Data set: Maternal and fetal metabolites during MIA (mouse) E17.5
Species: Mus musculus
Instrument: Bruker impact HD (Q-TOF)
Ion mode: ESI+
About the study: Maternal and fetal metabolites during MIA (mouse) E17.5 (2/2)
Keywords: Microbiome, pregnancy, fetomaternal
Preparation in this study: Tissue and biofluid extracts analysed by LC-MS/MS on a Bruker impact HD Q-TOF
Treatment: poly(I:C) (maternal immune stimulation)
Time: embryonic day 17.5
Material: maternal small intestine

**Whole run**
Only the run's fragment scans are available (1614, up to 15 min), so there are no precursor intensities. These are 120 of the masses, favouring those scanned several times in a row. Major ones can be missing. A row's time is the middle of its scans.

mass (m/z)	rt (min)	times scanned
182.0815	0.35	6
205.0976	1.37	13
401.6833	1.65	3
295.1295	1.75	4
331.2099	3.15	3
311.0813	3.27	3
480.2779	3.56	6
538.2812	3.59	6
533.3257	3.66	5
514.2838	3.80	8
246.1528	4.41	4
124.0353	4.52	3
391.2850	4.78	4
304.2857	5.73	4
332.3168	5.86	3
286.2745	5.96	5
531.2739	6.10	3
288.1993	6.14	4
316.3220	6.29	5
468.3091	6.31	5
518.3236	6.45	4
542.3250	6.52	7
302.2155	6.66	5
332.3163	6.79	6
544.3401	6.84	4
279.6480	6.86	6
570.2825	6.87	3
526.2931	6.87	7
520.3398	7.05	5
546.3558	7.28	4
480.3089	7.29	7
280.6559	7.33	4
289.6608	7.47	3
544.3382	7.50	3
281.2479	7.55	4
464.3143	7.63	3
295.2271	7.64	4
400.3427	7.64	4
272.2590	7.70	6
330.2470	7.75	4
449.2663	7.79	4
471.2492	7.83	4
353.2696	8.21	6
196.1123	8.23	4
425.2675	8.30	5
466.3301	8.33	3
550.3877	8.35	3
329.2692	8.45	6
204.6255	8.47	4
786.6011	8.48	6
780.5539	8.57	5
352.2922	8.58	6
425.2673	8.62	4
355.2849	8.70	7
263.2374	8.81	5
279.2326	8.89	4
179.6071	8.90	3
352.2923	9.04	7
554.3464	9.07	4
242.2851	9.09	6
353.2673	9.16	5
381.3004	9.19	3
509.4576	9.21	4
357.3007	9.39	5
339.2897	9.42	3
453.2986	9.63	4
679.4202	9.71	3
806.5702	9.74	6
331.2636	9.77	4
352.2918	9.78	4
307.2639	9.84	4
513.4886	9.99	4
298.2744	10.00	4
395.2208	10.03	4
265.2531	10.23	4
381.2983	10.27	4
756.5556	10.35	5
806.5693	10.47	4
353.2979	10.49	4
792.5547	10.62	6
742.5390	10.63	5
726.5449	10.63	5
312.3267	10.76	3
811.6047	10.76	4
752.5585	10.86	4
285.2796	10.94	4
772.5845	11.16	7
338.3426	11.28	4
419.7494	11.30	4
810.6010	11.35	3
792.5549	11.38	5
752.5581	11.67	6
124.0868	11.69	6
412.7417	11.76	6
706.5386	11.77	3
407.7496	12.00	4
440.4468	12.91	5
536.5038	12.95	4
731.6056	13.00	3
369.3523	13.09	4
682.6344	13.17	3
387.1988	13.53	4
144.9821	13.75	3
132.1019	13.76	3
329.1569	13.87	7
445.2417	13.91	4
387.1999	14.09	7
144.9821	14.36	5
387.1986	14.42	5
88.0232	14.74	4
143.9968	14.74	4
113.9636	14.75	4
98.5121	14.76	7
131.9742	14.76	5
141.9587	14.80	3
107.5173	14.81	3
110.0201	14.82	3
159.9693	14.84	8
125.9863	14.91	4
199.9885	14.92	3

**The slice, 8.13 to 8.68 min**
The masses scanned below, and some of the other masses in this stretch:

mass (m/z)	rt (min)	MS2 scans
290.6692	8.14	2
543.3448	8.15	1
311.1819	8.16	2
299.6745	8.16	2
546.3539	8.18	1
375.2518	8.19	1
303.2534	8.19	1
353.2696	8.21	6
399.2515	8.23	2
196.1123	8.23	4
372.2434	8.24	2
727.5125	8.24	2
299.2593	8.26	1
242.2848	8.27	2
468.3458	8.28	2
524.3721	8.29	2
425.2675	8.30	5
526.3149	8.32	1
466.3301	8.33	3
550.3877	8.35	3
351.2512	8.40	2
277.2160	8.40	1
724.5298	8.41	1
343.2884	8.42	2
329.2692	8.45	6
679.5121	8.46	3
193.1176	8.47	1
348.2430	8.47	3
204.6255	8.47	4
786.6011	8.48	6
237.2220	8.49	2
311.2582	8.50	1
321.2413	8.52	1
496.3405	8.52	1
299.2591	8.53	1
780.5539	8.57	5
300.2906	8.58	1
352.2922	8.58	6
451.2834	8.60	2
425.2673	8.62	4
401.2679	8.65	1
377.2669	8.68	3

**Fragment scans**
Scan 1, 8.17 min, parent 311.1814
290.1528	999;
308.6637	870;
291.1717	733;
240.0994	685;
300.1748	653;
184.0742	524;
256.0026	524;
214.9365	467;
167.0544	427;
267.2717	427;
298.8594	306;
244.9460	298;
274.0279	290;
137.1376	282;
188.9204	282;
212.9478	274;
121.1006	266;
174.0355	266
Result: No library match. Formula: undetermined. By mass alone: 121.1006 C9H13+.

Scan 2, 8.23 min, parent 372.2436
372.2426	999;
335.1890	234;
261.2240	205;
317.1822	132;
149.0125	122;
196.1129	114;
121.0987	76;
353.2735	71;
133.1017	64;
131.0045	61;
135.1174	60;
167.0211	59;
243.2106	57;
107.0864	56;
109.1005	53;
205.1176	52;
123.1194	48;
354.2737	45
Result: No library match. Formula: undetermined. By mass alone: 135.1174 C10H15+, 133.1017 C10H13+.

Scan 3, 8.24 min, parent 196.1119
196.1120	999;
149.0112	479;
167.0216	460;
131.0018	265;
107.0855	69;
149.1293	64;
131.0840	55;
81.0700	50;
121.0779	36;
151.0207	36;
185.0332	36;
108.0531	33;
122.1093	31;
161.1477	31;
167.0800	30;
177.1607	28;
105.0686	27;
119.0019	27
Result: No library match. Formula: undetermined.

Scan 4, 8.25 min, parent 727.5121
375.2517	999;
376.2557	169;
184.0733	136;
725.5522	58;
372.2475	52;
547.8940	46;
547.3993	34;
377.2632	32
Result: Tentative composition C42H72NaO8+.

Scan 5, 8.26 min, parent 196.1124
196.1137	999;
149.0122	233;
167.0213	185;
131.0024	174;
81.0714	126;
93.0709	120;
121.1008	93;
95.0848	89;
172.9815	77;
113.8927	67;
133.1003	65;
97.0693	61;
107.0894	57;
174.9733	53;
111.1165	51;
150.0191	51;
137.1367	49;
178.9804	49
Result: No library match. Formula: undetermined.

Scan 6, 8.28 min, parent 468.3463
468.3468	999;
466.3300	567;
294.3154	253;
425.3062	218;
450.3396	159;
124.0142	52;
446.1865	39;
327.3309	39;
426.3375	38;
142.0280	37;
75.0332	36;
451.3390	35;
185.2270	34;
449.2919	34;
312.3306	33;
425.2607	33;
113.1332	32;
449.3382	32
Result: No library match. Ranked ion formulas (unconfirmed): C30H46NO3+ 0.85. Under C30H46NO3+: peaks explained: 426.3375 C28H44NO2+, 425.3062 C28H41O3+, 294.3154 C20H40N+, 185.2270 C13H29+, 113.1332 C8H17+.

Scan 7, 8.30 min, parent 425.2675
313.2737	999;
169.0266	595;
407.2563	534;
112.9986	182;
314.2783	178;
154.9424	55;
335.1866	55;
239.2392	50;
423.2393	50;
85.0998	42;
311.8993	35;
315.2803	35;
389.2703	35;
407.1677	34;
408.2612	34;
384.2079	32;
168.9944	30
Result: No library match. Ranked ion formulas (unconfirmed): C20H42O7P+ 0.70. If right, neutral C20H41O7P, [M+H]+. Under C20H42O7P+: fragment formulas: 407.2563 C20H40O6P+, 313.2737 C19H37O3+, 169.0266 C4H10O5P+. Precursor loses H2O to 407.2563.

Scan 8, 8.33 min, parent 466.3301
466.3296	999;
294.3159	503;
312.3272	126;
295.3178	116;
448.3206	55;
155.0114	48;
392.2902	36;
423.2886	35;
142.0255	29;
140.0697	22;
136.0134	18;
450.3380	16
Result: Tentatively the lipid LPE O-18:1 (C23H48NO6P, [M+H]+). A better scan would help confirm this.
Peak assignments: m/z 466.3296 precursor; m/z 448.3206 C23H47NO5P+ (loss of H2O); m/z 423.2886 C21H44O6P+ (loss of C2H5N); m/z 312.3272 C20H42NO+; m/z 294.3159 C20H40N+; m/z 155.0114 C3H8O5P+; m/z 142.0255 C2H9NO4P+

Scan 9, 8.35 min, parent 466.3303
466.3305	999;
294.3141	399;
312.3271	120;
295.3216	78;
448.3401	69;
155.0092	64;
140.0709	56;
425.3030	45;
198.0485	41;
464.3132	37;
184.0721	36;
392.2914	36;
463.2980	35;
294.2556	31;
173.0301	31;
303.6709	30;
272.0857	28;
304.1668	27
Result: Ion formula C23H49NO6P+; adduct and structure open.

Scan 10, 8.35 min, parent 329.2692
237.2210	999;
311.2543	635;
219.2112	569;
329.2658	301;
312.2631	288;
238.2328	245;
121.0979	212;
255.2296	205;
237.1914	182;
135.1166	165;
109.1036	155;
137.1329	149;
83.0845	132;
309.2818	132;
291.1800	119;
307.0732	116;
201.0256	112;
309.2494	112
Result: Likely the lipid MG 16:1 (C19H36O4, [M+H]+).

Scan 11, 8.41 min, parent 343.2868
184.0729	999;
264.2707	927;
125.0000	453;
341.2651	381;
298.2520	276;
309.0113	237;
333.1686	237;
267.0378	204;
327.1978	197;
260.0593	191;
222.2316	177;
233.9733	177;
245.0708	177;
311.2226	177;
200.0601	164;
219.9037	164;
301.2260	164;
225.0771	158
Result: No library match. Formula: undetermined.

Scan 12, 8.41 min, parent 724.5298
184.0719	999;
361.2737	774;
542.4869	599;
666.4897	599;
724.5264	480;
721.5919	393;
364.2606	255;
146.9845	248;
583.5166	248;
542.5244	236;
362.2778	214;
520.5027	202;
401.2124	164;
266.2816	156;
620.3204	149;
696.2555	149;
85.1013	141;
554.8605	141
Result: Tentative composition C41H75NO7P+.

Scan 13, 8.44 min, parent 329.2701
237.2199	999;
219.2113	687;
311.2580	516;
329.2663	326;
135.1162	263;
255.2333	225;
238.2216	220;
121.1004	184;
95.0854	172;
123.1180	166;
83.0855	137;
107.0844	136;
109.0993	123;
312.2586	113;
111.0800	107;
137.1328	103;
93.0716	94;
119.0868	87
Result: Ion formula C19H37O4+; adduct and structure open. A better scan would help confirm this.
Peak assignments: m/z 329.2663 precursor; m/z 311.2580 C19H35O3+ (loss of H2O); m/z 219.2113 C16H27+; m/z 137.1328 C10H17+; m/z 135.1162 C10H15+; m/z 121.1004 C9H13+; m/z 111.0800 C7H11O+; m/z 95.0854 C7H11+; m/z 83.0855 C6H11+

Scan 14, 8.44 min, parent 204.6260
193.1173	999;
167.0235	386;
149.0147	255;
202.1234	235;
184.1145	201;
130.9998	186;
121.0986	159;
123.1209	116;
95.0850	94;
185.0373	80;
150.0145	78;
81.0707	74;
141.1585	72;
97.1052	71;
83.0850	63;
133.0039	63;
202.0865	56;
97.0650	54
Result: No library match. Formula: undetermined.

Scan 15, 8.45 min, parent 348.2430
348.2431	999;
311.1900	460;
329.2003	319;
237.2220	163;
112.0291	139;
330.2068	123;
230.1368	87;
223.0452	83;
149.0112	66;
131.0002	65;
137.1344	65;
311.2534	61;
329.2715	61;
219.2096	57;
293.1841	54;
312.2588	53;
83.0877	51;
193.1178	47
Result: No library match. Formula: undetermined.

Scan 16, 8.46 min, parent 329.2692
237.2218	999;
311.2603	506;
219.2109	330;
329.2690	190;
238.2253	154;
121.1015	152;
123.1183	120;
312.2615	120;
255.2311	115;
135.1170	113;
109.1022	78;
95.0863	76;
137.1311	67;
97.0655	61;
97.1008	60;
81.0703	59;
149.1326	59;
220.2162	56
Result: Likely the lipid MG 16:1 (C19H36O4, [M+H]+).
Peak assignments: m/z 329.2690 precursor; m/z 255.2311 C16H31O2+ (loss of C3H6O2); m/z 237.2218 C16H29O+ (loss of C3H8O3); m/z 219.2109 C16H27+; m/z 149.1326 C11H17+; m/z 135.1170 C10H15+; m/z 121.1015 C9H13+; m/z 109.1022 C8H13+; m/z 97.1008 C7H13+; m/z 97.0655 C6H9O+; m/z 95.0863 C7H11+; m/z 81.0703 C6H9+

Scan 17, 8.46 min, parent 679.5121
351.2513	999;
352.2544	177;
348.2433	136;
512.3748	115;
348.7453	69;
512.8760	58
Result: Appears at about the same time as scan 10, and the two masses fit one molecule, C19H36O4, as [M+H]+ there and [2M+Na]+ here. Likely the lipid MG 16:1 (C19H36O4, [2M+Na]+). Another ion of the same compound would help confirm this.
Peak assignments: m/z 351.2513 C19H36NaO4+

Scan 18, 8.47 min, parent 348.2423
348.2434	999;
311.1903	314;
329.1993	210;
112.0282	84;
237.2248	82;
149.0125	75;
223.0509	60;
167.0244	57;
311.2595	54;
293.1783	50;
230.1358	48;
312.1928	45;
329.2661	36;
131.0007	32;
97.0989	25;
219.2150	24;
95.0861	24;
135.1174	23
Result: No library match. Formula: undetermined. By mass alone: 135.1174 C10H15+, 95.0861 C7H11+.

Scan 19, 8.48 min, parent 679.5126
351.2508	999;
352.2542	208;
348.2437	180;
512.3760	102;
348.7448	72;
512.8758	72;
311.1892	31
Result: Comes out with scan 10, and the two masses fit one molecule, C19H36O4, as [M+H]+ there and [2M+Na]+ here. Likely the lipid MG 16:1 (C19H36O4, [2M+Na]+). Another ion of the same compound would help confirm this.
Peak assignments: m/z 351.2508 C19H36NaO4+

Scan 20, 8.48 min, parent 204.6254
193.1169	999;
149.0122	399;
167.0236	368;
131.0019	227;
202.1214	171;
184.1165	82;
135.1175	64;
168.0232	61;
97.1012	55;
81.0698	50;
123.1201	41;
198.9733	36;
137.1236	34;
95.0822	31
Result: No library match. Formula: undetermined.

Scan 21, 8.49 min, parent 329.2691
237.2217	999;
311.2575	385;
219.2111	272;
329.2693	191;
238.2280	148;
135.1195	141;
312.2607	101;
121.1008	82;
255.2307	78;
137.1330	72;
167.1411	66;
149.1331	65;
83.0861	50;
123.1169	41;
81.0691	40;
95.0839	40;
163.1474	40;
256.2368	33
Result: Likely the lipid MG 16:1 (C19H36O4, [M+H]+).
Peak assignments: m/z 329.2693 precursor; m/z 311.2575 C19H35O3+ (loss of H2O); m/z 237.2217 C16H29O+ (loss of C3H8O3); m/z 219.2111 C16H27+; m/z 149.1331 C11H17+; m/z 137.1330 C10H17+; m/z 123.1169 C9H15+; m/z 121.1008 C9H13+; m/z 83.0861 C6H11+; m/z 81.0691 C6H9+

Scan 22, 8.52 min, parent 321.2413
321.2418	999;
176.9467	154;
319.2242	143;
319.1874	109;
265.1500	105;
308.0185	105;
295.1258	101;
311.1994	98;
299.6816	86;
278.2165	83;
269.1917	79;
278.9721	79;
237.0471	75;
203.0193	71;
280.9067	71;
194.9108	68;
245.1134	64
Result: Tentative composition C18H34NaO3+. Another ion of the same compound would help confirm this.

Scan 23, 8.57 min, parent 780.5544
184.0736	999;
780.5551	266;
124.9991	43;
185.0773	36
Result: Tentative composition C42H80NNaO8P+. Another ion of the same compound would help confirm this.

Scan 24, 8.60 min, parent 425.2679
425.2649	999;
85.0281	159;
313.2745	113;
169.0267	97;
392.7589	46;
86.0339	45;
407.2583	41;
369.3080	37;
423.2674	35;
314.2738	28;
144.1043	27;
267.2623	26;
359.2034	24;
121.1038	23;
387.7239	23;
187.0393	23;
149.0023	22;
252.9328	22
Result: Tentative composition C20H42O7P+. A better scan would help confirm this.

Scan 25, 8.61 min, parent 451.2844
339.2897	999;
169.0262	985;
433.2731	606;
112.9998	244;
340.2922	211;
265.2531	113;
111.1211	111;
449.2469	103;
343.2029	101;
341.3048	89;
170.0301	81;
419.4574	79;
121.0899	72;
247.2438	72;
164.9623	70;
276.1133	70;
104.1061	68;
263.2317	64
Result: Tentative composition C22H44O7P+. A better scan would help confirm this.
Peak assignments: m/z 433.2731 C22H42O6P+ (loss of H2O); m/z 341.3048 C21H41O3+; m/z 339.2897 C21H39O3+; m/z 265.2531 C18H33O+; m/z 169.0262 C4H10O5P+; m/z 112.9998 CH6O4P+
Ranked candidates for C22H43O7P [M+H]+: CCCCCCCCC=CCCCCCCCC(=O)OCC(O)COP(=O)(O)OC, p=25%; CCCCCCCCC=CCCCCCCCC(=O)OC(CO)COP(=O)(O)OC, p=14%; CCCCCCCCC=CCCCCCCCC(=O)OCC(O)COCP(=O)(O)O, p=3%; none of these, p=58%

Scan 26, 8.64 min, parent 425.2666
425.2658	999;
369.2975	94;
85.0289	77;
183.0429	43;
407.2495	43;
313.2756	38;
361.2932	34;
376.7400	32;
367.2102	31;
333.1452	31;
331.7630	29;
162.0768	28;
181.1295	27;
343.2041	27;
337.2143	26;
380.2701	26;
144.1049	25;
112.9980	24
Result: Tentative composition C25H38NaO4+. Another ion of the same compound would help confirm this.

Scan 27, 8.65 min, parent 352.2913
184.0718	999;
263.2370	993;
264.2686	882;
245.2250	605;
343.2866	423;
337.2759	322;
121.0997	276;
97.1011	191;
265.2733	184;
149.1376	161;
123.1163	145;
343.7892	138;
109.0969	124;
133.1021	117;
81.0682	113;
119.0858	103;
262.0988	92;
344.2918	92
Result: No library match. Formula: undetermined. By mass alone: 123.1163 C9H15+, 119.0858 C9H11+, 97.1011 C7H13+.

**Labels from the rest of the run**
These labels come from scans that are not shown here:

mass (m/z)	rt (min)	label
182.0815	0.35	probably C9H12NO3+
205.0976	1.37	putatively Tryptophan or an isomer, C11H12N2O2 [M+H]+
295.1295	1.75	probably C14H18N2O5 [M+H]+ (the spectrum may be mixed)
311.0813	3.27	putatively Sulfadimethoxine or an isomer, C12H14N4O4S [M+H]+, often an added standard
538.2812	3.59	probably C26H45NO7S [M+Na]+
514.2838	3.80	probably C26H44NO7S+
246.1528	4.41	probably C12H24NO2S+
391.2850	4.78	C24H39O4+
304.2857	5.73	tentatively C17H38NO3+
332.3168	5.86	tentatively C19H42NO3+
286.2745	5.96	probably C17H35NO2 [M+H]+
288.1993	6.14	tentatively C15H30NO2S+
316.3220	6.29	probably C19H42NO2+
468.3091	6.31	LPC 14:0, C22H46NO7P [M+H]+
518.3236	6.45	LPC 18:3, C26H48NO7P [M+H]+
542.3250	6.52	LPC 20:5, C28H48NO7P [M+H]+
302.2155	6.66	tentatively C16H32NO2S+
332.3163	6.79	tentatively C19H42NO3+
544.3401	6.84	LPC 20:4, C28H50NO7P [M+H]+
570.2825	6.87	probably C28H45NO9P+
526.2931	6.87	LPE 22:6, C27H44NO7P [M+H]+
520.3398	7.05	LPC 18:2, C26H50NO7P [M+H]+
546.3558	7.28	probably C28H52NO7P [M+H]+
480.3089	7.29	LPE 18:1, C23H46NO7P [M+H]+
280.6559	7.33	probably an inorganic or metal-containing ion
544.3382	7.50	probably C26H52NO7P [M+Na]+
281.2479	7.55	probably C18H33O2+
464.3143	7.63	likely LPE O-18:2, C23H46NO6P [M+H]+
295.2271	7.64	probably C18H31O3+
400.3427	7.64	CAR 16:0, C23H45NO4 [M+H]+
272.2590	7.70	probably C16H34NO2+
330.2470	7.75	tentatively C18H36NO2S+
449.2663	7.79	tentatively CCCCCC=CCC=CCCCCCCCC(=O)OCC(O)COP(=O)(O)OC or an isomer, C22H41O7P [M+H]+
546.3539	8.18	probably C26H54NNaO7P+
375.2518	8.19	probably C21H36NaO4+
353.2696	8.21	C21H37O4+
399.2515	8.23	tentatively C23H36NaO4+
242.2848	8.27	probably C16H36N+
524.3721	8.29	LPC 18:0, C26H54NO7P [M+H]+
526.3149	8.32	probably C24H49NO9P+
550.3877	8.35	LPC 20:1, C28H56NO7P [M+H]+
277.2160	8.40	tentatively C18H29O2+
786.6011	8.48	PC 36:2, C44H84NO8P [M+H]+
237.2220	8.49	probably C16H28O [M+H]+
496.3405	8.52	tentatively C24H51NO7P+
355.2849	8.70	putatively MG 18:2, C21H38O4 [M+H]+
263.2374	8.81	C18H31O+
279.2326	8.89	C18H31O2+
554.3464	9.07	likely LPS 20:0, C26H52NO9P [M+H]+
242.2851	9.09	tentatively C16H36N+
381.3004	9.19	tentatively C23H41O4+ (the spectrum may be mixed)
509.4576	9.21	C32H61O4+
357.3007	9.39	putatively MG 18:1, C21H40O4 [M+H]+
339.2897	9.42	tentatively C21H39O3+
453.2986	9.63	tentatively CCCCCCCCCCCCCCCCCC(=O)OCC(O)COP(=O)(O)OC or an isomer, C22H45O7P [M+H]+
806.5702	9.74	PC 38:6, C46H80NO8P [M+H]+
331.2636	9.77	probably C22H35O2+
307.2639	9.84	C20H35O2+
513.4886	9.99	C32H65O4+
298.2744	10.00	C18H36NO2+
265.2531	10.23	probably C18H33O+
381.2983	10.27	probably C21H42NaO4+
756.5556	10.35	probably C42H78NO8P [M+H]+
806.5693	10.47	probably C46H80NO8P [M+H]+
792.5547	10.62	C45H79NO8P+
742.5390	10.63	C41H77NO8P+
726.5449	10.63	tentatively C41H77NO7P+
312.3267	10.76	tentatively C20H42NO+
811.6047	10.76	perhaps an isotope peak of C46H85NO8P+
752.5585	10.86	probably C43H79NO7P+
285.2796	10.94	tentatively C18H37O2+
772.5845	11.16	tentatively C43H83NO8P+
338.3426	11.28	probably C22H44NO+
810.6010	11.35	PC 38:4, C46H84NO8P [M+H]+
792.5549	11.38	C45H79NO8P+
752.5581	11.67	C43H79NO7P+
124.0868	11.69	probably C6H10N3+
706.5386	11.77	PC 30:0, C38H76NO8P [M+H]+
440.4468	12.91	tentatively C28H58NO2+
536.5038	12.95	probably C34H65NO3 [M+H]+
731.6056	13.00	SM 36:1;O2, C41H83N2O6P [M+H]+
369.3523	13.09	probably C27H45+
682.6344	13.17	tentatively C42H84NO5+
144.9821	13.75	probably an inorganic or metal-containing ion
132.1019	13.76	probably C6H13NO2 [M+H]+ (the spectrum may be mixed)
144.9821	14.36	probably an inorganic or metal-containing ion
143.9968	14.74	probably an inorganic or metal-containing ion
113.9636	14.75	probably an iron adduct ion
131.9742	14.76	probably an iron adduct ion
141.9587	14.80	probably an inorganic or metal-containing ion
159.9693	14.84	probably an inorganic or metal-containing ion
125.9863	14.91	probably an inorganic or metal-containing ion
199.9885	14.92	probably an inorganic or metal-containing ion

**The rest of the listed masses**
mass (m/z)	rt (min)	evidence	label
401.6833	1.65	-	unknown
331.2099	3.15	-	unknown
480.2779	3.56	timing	probably [M+H-2H2O]+ of the molecule that gives 538.2812 (C26H45NO7S)
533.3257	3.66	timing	probably [M+NH4]+ of the molecule that gives 538.2812 (C26H45NO7S)
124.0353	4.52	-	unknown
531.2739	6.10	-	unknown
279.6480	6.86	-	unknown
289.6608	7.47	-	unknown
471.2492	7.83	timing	probably [M+Na]+ of the molecule that gives 449.2663 (tentatively CCCCCC=CCC=CCCCCCCCC(=O)OCC(O)COP(=O)(O)OC or an isomer)
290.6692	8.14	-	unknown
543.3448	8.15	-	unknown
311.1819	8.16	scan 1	unknown
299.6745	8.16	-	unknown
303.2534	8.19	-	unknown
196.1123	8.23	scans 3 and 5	unknown
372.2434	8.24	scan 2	unknown
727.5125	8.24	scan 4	tentatively C42H72NaO8+
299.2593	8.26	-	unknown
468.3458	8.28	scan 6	unknown
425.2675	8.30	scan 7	unknown
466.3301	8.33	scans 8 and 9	tentatively LPE O-18:1, C23H48NO6P [M+H]+
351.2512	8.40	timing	probably [M+Na]+ of the molecule that gives 329.2692 (likely MG 16:1)
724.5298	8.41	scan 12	tentatively C41H75NO7P+
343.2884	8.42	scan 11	unknown
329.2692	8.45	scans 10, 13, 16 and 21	likely MG 16:1, C19H36O4 [M+H]+
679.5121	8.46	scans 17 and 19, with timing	probably [2M+Na]+ of the molecule that gives 329.2692 (likely MG 16:1)
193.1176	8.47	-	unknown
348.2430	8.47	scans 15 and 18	unknown
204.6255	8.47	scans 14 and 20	unknown
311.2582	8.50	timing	probably [M+H-H2O]+ of the molecule that gives 329.2692 (likely MG 16:1)
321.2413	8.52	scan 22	tentatively C18H34NaO3+
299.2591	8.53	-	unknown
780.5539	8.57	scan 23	tentatively C42H80NNaO8P+
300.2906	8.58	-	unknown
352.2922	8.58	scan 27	unknown
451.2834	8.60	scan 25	tentatively C22H44O7P+
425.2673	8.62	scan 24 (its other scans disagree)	tentatively C20H42O7P+
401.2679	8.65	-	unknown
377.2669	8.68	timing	probably [M+Na]+ of the molecule that gives 355.2849 (putatively MG 18:2)
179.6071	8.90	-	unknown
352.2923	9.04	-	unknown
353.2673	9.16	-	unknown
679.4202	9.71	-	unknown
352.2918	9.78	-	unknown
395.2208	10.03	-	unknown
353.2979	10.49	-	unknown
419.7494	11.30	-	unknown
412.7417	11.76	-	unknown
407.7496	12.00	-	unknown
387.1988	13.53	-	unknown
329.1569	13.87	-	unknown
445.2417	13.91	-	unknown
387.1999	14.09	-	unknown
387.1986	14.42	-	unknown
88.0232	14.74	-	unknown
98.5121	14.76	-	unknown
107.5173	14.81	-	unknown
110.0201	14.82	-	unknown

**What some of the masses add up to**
- At 3.59 min, 3 masses probably come from one molecule, C26H45NO7S: 538.2812 [M+Na]+, 533.3257 [M+NH4]+ and 480.2779 [M+H-2H2O]+.
- At 7.79 min, 2 masses probably come from one molecule, tentatively CCCCCC=CCC=CCCCCCCCC(=O)OCC(O)COP(=O)(O)OC or an isomer (C22H41O7P): 449.2663 [M+H]+ and 471.2492 [M+Na]+.
- At 8.45 min, 4 masses probably come from one molecule, likely MG 16:1 (C19H36O4): 329.2692 [M+H]+, 351.2512 [M+Na]+, 311.2582 [M+H-H2O]+ and 679.5121 [2M+Na]+.
- At 8.70 min, 2 masses probably come from one molecule, putatively MG 18:2 (C21H38O4): 355.2849 [M+H]+ and 377.2669 [M+Na]+.